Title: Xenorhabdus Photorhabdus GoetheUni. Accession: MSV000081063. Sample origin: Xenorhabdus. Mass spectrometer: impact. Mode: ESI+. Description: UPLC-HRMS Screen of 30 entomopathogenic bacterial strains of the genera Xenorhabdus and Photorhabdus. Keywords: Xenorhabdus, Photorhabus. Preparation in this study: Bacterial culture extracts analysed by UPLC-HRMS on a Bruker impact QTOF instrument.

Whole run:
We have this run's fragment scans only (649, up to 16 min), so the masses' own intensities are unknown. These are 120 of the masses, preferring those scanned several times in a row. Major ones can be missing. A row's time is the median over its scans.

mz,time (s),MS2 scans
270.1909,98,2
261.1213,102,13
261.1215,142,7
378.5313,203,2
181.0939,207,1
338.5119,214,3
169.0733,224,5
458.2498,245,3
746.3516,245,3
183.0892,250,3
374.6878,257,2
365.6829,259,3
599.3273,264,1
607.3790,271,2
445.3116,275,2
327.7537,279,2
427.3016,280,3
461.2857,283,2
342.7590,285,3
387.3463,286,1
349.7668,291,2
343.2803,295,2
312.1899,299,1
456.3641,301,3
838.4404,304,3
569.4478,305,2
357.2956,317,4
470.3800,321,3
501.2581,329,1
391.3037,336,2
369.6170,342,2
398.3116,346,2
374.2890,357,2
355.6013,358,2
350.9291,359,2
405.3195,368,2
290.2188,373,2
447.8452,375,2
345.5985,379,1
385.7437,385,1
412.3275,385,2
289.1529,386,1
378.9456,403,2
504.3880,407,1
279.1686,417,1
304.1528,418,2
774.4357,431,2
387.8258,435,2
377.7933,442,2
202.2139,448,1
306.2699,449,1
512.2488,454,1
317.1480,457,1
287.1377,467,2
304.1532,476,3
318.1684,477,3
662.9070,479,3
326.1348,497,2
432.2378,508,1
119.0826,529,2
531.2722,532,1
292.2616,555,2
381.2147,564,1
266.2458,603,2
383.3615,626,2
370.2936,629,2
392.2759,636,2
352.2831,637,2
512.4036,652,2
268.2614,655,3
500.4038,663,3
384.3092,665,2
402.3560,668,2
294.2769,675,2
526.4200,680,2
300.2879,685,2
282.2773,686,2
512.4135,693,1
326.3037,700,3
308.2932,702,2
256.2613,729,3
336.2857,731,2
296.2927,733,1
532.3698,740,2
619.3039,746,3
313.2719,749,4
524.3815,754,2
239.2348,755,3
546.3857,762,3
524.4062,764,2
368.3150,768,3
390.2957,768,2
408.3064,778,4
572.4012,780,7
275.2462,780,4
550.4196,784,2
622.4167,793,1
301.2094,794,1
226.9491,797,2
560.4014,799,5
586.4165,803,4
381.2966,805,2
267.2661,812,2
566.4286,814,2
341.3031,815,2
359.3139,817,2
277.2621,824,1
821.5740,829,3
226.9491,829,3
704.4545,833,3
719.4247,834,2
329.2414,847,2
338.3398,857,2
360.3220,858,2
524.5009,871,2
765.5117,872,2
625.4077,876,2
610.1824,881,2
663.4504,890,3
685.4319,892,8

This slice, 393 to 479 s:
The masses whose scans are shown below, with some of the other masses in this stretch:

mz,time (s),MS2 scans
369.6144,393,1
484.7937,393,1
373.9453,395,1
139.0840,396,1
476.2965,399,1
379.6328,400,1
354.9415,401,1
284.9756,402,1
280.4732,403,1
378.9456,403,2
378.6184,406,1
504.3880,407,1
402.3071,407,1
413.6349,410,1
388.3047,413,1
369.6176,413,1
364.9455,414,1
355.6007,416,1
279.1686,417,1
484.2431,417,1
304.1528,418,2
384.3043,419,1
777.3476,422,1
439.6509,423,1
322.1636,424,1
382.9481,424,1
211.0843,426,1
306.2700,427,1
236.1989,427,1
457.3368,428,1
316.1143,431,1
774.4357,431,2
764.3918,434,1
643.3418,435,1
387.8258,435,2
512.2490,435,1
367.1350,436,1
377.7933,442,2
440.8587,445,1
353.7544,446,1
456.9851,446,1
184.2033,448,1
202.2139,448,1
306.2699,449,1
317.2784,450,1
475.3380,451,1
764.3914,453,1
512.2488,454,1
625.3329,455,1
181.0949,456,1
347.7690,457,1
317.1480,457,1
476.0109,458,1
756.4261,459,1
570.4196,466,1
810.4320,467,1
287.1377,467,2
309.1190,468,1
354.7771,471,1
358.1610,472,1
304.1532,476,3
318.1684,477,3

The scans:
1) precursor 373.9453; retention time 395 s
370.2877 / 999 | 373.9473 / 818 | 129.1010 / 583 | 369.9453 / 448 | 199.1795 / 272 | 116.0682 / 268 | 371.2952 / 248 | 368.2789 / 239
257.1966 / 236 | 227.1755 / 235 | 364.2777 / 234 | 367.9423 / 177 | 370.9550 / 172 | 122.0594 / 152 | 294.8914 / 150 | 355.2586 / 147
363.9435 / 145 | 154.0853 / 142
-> Fragments with one fitting formula: 116.0682 C5H10NO2+. No confident formula. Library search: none.

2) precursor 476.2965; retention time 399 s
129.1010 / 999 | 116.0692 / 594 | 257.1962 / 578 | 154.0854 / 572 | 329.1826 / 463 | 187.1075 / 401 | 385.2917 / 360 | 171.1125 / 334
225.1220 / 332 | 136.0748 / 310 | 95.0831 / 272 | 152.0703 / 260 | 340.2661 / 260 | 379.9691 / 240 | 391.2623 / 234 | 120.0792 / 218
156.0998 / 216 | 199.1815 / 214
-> Fragments with one fitting formula: 116.0692 C5H10NO2+. No confident formula. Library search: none.

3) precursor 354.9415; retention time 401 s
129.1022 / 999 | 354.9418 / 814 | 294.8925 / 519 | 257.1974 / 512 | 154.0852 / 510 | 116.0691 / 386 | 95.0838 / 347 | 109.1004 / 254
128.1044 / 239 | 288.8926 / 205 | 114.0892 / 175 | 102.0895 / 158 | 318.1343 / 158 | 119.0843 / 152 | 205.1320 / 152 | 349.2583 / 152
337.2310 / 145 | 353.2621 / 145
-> Fragments with one fitting formula: 116.0691 C5H10NO2+. No confident formula. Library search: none.

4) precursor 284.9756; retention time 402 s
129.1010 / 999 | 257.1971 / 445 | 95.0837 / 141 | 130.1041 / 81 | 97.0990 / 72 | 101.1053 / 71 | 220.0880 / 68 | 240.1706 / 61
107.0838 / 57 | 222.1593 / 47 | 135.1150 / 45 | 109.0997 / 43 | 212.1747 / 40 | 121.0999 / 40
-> No confident formula. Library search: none.

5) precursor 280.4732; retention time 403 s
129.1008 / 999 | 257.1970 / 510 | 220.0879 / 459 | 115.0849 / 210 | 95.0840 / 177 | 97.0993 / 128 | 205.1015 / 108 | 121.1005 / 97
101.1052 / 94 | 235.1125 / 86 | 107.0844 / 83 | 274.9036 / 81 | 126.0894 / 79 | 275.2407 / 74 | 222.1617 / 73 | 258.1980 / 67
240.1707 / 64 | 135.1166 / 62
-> No confident formula. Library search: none.

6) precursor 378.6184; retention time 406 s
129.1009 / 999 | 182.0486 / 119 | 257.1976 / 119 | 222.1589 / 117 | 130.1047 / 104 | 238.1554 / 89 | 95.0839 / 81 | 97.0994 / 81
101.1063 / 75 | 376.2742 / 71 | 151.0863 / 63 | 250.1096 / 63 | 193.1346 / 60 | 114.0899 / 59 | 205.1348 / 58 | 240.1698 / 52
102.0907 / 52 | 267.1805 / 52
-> Fragments with one fitting formula: 101.1063 C5H13N2+, 97.0994 C7H13+. No confident formula. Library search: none.

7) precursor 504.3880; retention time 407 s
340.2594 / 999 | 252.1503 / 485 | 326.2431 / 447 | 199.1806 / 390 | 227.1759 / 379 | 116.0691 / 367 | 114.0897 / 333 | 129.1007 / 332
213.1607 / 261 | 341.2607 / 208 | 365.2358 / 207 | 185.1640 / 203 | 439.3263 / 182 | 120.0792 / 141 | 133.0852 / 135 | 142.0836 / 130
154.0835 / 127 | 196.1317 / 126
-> Fragments with one fitting formula: 116.0691 C5H10NO2+. No confident formula. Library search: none.

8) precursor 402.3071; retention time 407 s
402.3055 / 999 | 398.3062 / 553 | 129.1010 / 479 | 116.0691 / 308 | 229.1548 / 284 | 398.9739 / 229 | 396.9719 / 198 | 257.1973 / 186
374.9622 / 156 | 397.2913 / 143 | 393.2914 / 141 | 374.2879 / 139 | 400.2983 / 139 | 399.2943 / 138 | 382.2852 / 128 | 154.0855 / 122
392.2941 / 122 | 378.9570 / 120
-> Fragments with one fitting formula: 116.0691 C5H10NO2+. No confident formula. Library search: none.

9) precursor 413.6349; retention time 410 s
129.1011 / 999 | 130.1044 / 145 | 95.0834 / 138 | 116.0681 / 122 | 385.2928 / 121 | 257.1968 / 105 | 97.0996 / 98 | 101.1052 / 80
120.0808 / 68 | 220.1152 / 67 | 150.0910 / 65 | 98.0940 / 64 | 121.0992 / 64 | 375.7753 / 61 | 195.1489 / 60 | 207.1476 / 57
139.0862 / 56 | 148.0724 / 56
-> Fragments with one fitting formula: 116.0681 C5H10NO2+, 101.1052 C5H13N2+, 98.0940 C6H12N+, 97.0996 C7H13+. No confident formula. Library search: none.

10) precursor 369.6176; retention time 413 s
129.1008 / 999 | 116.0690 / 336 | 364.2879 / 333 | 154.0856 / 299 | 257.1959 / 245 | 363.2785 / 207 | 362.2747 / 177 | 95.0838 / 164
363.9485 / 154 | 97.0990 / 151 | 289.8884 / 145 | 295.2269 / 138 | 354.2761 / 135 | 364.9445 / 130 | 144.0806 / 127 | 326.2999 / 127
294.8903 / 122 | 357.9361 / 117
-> Fragments with one fitting formula: 116.0690 C5H10NO2+, 97.0990 C7H13+. No confident formula. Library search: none.

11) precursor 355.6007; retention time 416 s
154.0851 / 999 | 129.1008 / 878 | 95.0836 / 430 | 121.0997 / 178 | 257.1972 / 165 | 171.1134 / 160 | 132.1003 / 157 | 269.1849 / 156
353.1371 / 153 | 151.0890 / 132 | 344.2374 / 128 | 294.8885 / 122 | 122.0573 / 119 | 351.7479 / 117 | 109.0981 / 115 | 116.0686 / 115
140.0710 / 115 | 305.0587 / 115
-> Fragments with one fitting formula: 140.0710 C7H10NO2+, 116.0686 C5H10NO2+. No confident formula. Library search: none.

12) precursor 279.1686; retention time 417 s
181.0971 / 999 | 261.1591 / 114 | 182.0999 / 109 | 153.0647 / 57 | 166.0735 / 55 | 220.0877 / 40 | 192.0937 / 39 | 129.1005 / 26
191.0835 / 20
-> Candidate ion formulas, none certain: C15H23N2O3+, score 0.90. If right, neutral C15H22N2O3, [M+H]+. Under C15H23N2O3+: assigned product ions: 261.1591 C15H21N2O2+, 181.0971 C9H13N2O2+, 153.0647 C7H9N2O2+. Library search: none.

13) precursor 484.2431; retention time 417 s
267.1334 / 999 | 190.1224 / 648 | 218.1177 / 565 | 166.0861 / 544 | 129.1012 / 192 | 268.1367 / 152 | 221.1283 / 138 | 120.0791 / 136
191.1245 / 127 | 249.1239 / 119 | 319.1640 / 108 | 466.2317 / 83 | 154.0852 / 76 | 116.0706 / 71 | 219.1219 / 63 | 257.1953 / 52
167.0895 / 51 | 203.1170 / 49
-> Ion C26H34N3O6+, likely [M+H]+ of C26H33N3O6; structure open. Estimated probability 0.95.
Peak assignments:
116.0706 C5H10NO2+
120.0791 C8H10N+
129.1012 C6H13N2O+
154.0852 C8H12NO2+
166.0861 C9H12NO2+
190.1224 C12H16NO+
203.1170 C12H15N2O+
218.1177 C13H16NO2+
249.1239 C18H17O+
466.2317 C26H32N3O5+ (loss of H2O)

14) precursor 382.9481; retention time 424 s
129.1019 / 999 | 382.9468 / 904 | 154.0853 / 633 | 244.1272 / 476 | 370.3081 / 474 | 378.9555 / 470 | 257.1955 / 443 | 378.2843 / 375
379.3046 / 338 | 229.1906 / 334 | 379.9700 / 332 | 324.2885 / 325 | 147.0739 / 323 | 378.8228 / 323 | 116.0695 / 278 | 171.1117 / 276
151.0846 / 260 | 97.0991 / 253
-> Fragments with one fitting formula: 116.0695 C5H10NO2+, 97.0991 C7H13+. No confident formula. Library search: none.

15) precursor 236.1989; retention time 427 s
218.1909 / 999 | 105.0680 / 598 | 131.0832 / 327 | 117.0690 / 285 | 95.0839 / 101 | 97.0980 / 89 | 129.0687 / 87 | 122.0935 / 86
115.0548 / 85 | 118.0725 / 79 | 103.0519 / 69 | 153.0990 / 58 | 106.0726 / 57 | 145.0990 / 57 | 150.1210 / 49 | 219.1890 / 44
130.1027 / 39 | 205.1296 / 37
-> Composition C15H26NO+; not identified further.

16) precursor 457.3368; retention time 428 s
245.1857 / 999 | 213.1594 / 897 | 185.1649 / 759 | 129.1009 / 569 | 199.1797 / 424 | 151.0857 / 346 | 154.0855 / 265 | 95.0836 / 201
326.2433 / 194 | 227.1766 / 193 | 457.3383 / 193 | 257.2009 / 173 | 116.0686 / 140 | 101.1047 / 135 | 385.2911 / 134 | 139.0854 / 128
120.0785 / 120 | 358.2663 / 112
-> Ion C23H45N4O5+, likely [M+H]+ of C23H44N4O5; structure open. Estimated probability 0.97.
Peak assignments:
95.0836 C7H11+
101.1047 C5H13N2+
116.0686 C5H10NO2+
120.0785 C8H10N+
129.1009 C6H13N2O+
139.0854 C7H11N2O+
151.0857 C8H11N2O+
154.0855 C8H12NO2+
185.1649 C10H21N2O+
199.1797 C11H23N2O+
227.1766 C17H23+
358.2663 C18H36N3O4+ (loss of C5H9NO)
457.3383 C23H45N4O5+ precursor

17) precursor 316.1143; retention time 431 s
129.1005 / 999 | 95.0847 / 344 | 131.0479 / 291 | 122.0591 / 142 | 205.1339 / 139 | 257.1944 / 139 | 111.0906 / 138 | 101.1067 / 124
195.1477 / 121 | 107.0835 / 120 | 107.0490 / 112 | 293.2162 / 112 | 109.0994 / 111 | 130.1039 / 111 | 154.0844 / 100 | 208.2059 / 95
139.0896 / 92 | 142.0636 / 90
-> Fragments with one fitting formula: 101.1067 C5H13N2+. No confident formula. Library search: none.

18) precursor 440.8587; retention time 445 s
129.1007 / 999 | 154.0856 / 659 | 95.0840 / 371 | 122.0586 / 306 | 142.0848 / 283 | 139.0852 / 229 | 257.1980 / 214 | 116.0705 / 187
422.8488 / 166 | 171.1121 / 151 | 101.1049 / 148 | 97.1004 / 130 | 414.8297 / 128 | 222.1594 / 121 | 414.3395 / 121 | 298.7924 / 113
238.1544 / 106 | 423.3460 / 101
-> Neutral losses: H2O to 422.8488. Fragments with one fitting formula: 116.0705 C5H10NO2+, 101.1049 C5H13N2+, 97.1004 C7H13+. No confident formula. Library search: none.

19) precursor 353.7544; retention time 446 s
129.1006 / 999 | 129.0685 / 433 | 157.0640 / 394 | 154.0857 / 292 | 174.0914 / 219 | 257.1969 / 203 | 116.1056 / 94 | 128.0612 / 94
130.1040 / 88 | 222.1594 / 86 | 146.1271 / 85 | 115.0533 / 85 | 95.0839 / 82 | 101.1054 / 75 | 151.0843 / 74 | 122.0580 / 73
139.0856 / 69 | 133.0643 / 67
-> Fragments with one fitting formula: 146.1271 C6H16N3O+, 101.1054 C5H13N2+. No confident formula. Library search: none.

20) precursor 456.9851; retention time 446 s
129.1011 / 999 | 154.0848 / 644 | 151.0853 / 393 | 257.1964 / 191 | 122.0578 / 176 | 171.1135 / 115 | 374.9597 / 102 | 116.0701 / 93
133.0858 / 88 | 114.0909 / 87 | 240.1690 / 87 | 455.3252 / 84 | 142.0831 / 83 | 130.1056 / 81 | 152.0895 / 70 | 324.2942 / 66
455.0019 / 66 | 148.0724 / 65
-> Fragments with one fitting formula: 116.0701 C5H10NO2+. No confident formula. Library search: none.

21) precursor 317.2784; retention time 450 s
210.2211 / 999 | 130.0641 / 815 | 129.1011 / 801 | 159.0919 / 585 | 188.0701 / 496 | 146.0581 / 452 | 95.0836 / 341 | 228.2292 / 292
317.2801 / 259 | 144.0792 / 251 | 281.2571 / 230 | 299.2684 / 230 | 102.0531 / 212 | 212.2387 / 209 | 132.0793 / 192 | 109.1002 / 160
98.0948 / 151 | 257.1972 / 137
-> Neutral losses: H2O to 299.2684, 2 H2O to 281.2571. Candidate ion formulas, none certain: C17H37N2O3+, score 0.80. If right, neutral C17H36N2O3, [M+H]+. Under C17H37N2O3+: assigned product ions: 299.2684 C17H35N2O2+, 281.2571 C17H33N2O+, 228.2292 C14H30NO+, 210.2211 C14H28N+, 132.0793 C9H10N+, 129.1011 C6H13N2O+, 109.1002 C8H13+, 102.0531 C4H8NO2+, 98.0948 C6H12N+, 95.0836 C7H11+. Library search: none.

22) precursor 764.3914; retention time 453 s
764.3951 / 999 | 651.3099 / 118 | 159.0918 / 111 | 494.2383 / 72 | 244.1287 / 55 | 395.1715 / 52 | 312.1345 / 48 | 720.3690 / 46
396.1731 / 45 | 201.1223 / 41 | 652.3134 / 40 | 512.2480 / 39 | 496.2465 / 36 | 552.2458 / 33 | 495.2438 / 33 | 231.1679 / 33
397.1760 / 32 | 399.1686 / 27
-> Ion formula probably C37H55N7NaO9+. This ion alone may not settle the call. Estimated probability 0.71.
Peak assignments:
159.0918 C10H11N2+
764.3951 C37H55N7NaO9+ precursor

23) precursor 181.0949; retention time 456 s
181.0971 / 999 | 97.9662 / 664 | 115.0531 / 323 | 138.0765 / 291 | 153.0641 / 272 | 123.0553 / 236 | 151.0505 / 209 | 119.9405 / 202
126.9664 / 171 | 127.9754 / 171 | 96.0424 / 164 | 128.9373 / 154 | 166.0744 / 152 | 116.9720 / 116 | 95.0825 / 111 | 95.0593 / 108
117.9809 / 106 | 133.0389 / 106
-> Neutral losses: C2H4 to 153.0641. No confident formula. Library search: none.

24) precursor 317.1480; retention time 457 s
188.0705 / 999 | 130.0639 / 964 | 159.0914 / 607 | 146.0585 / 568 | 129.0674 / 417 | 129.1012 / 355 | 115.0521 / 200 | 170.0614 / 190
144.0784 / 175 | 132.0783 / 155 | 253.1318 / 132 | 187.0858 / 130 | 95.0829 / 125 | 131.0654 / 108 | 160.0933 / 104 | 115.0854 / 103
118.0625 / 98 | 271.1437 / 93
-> Ion C17H21N2O4+, likely [M+H]+ of C17H20N2O4; structure open. Estimated probability 0.98.
Candidates for C17H20N2O4 [M+H]+, with the chance of each:
CCC(C)C(=O)C(=O)NC(Cc1c[nH]c2ccccc12)C(=O)O 0.20
CC(=O)CCCC(=O)NC(Cc1c[nH]c2ccccc12)C(=O)O (in silico) 0.07
CC(C)CC(=O)C(=O)NC(Cc1c[nH]c2ccccc12)C(=O)O (in silico) 0.03
other 0.70
Peak assignments:
95.0829 C7H11+
115.0521 C9H7+
115.0854 C5H11N2O+
118.0625 C8H8N+
129.0674 C10H9+
129.1012 C6H13N2O+
130.0639 C9H8N+
132.0783 C9H10N+
144.0784 C10H10N+
146.0585 C9H8NO+
159.0914 C10H11N2+
187.0858 C11H11N2O+
188.0705 C11H10NO2+
253.1318 C16H17N2O+ (loss of CH2O2 + H2O)
271.1437 C16H19N2O2+ (loss of CH2O2)

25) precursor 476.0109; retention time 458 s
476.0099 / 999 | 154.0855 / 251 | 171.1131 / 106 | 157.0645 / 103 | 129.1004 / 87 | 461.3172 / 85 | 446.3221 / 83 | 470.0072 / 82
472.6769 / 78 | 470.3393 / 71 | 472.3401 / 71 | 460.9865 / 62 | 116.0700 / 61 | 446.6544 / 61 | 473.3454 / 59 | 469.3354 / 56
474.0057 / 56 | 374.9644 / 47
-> Fragments with one fitting formula: 116.0700 C5H10NO2+. No confident formula. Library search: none.

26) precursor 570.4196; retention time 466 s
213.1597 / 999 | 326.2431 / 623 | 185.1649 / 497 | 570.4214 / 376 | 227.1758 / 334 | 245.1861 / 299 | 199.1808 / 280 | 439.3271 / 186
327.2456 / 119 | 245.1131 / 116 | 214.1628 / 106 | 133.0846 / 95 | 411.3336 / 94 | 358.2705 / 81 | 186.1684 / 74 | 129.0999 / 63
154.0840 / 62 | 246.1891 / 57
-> Ion C29H56N5O6+, likely [M+H]+ of C29H55N5O6; structure open. Estimated probability 0.98.
Peak assignments:
129.0999 C6H13N2O+
154.0840 C8H12NO2+
185.1649 C10H21N2O+
199.1808 C11H23N2O+
326.2431 C17H32N3O3+
358.2705 C18H36N3O4+
570.4214 C29H56N5O6+ precursor

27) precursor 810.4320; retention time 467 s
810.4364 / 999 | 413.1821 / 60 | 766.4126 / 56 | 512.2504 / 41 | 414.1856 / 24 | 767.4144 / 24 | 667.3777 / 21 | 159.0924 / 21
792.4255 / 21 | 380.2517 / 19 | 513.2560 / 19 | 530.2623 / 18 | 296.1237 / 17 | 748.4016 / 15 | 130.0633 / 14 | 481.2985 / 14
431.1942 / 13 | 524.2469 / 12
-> Ion formula probably C39H61N7NaO10+. This ion alone may not settle the call. Estimated probability 0.70.
Peak assignments:
130.0633 C9H8N+
792.4255 C39H59N7NaO9+ (loss of H2O)
810.4364 C39H61N7NaO10+ precursor

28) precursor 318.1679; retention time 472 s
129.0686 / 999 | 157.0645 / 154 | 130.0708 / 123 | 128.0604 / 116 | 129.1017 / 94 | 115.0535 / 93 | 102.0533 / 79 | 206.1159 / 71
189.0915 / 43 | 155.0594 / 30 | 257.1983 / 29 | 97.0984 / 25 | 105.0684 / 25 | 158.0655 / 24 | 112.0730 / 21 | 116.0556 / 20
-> Composition C18H24NO4+; not identified further. Estimated probability 0.99.
Peak assignments:
102.0533 C4H8NO2+
115.0535 C9H7+
129.0686 C10H9+
157.0645 C11H9O+
206.1159 C12H16NO2+

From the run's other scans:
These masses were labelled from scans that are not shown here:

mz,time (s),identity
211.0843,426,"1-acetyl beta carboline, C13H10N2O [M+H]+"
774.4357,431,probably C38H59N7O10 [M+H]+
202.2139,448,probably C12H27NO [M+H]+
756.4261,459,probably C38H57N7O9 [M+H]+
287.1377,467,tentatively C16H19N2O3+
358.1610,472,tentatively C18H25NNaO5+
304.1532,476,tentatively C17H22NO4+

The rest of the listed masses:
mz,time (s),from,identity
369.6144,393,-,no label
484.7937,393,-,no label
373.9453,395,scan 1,no label
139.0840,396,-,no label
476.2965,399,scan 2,no label
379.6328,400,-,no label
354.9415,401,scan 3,no label
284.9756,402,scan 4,no label
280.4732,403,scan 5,no label
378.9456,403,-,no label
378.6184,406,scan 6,no label
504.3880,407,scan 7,no label
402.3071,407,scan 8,no label
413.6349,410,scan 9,no label
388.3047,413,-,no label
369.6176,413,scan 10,no label
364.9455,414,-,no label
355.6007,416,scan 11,no label
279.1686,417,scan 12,no label
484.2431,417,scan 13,probably C26H33N3O6 [M+H]+
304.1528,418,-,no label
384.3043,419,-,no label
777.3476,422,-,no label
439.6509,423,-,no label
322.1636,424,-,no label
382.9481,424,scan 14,no label
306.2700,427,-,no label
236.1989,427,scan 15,probably C15H26NO+
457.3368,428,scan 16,probably C23H44N4O5 [M+H]+
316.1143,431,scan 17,no label
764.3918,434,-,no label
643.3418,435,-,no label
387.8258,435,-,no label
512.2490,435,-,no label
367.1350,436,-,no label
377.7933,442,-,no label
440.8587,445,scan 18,no label
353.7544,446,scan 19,no label
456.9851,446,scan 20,no label
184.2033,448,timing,probably [M+H-H2O]+ of the molecule that gives 202.2139 (C12H27NO)
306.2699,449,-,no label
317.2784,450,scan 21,no label
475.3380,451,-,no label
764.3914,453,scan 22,tentatively C37H55N7NaO9+
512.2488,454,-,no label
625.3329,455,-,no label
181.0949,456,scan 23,no label
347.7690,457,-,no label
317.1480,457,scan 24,probably C17H20N2O4 [M+H]+
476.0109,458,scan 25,no label
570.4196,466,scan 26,probably C29H55N5O6 [M+H]+
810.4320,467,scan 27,tentatively C39H61N7NaO10+
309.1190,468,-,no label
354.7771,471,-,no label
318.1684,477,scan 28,C18H24NO4+

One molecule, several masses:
- At 448 s, 2 masses probably come from one molecule, C12H27NO: 202.2139 [M+H]+ and 184.2033 [M+H-H2O]+.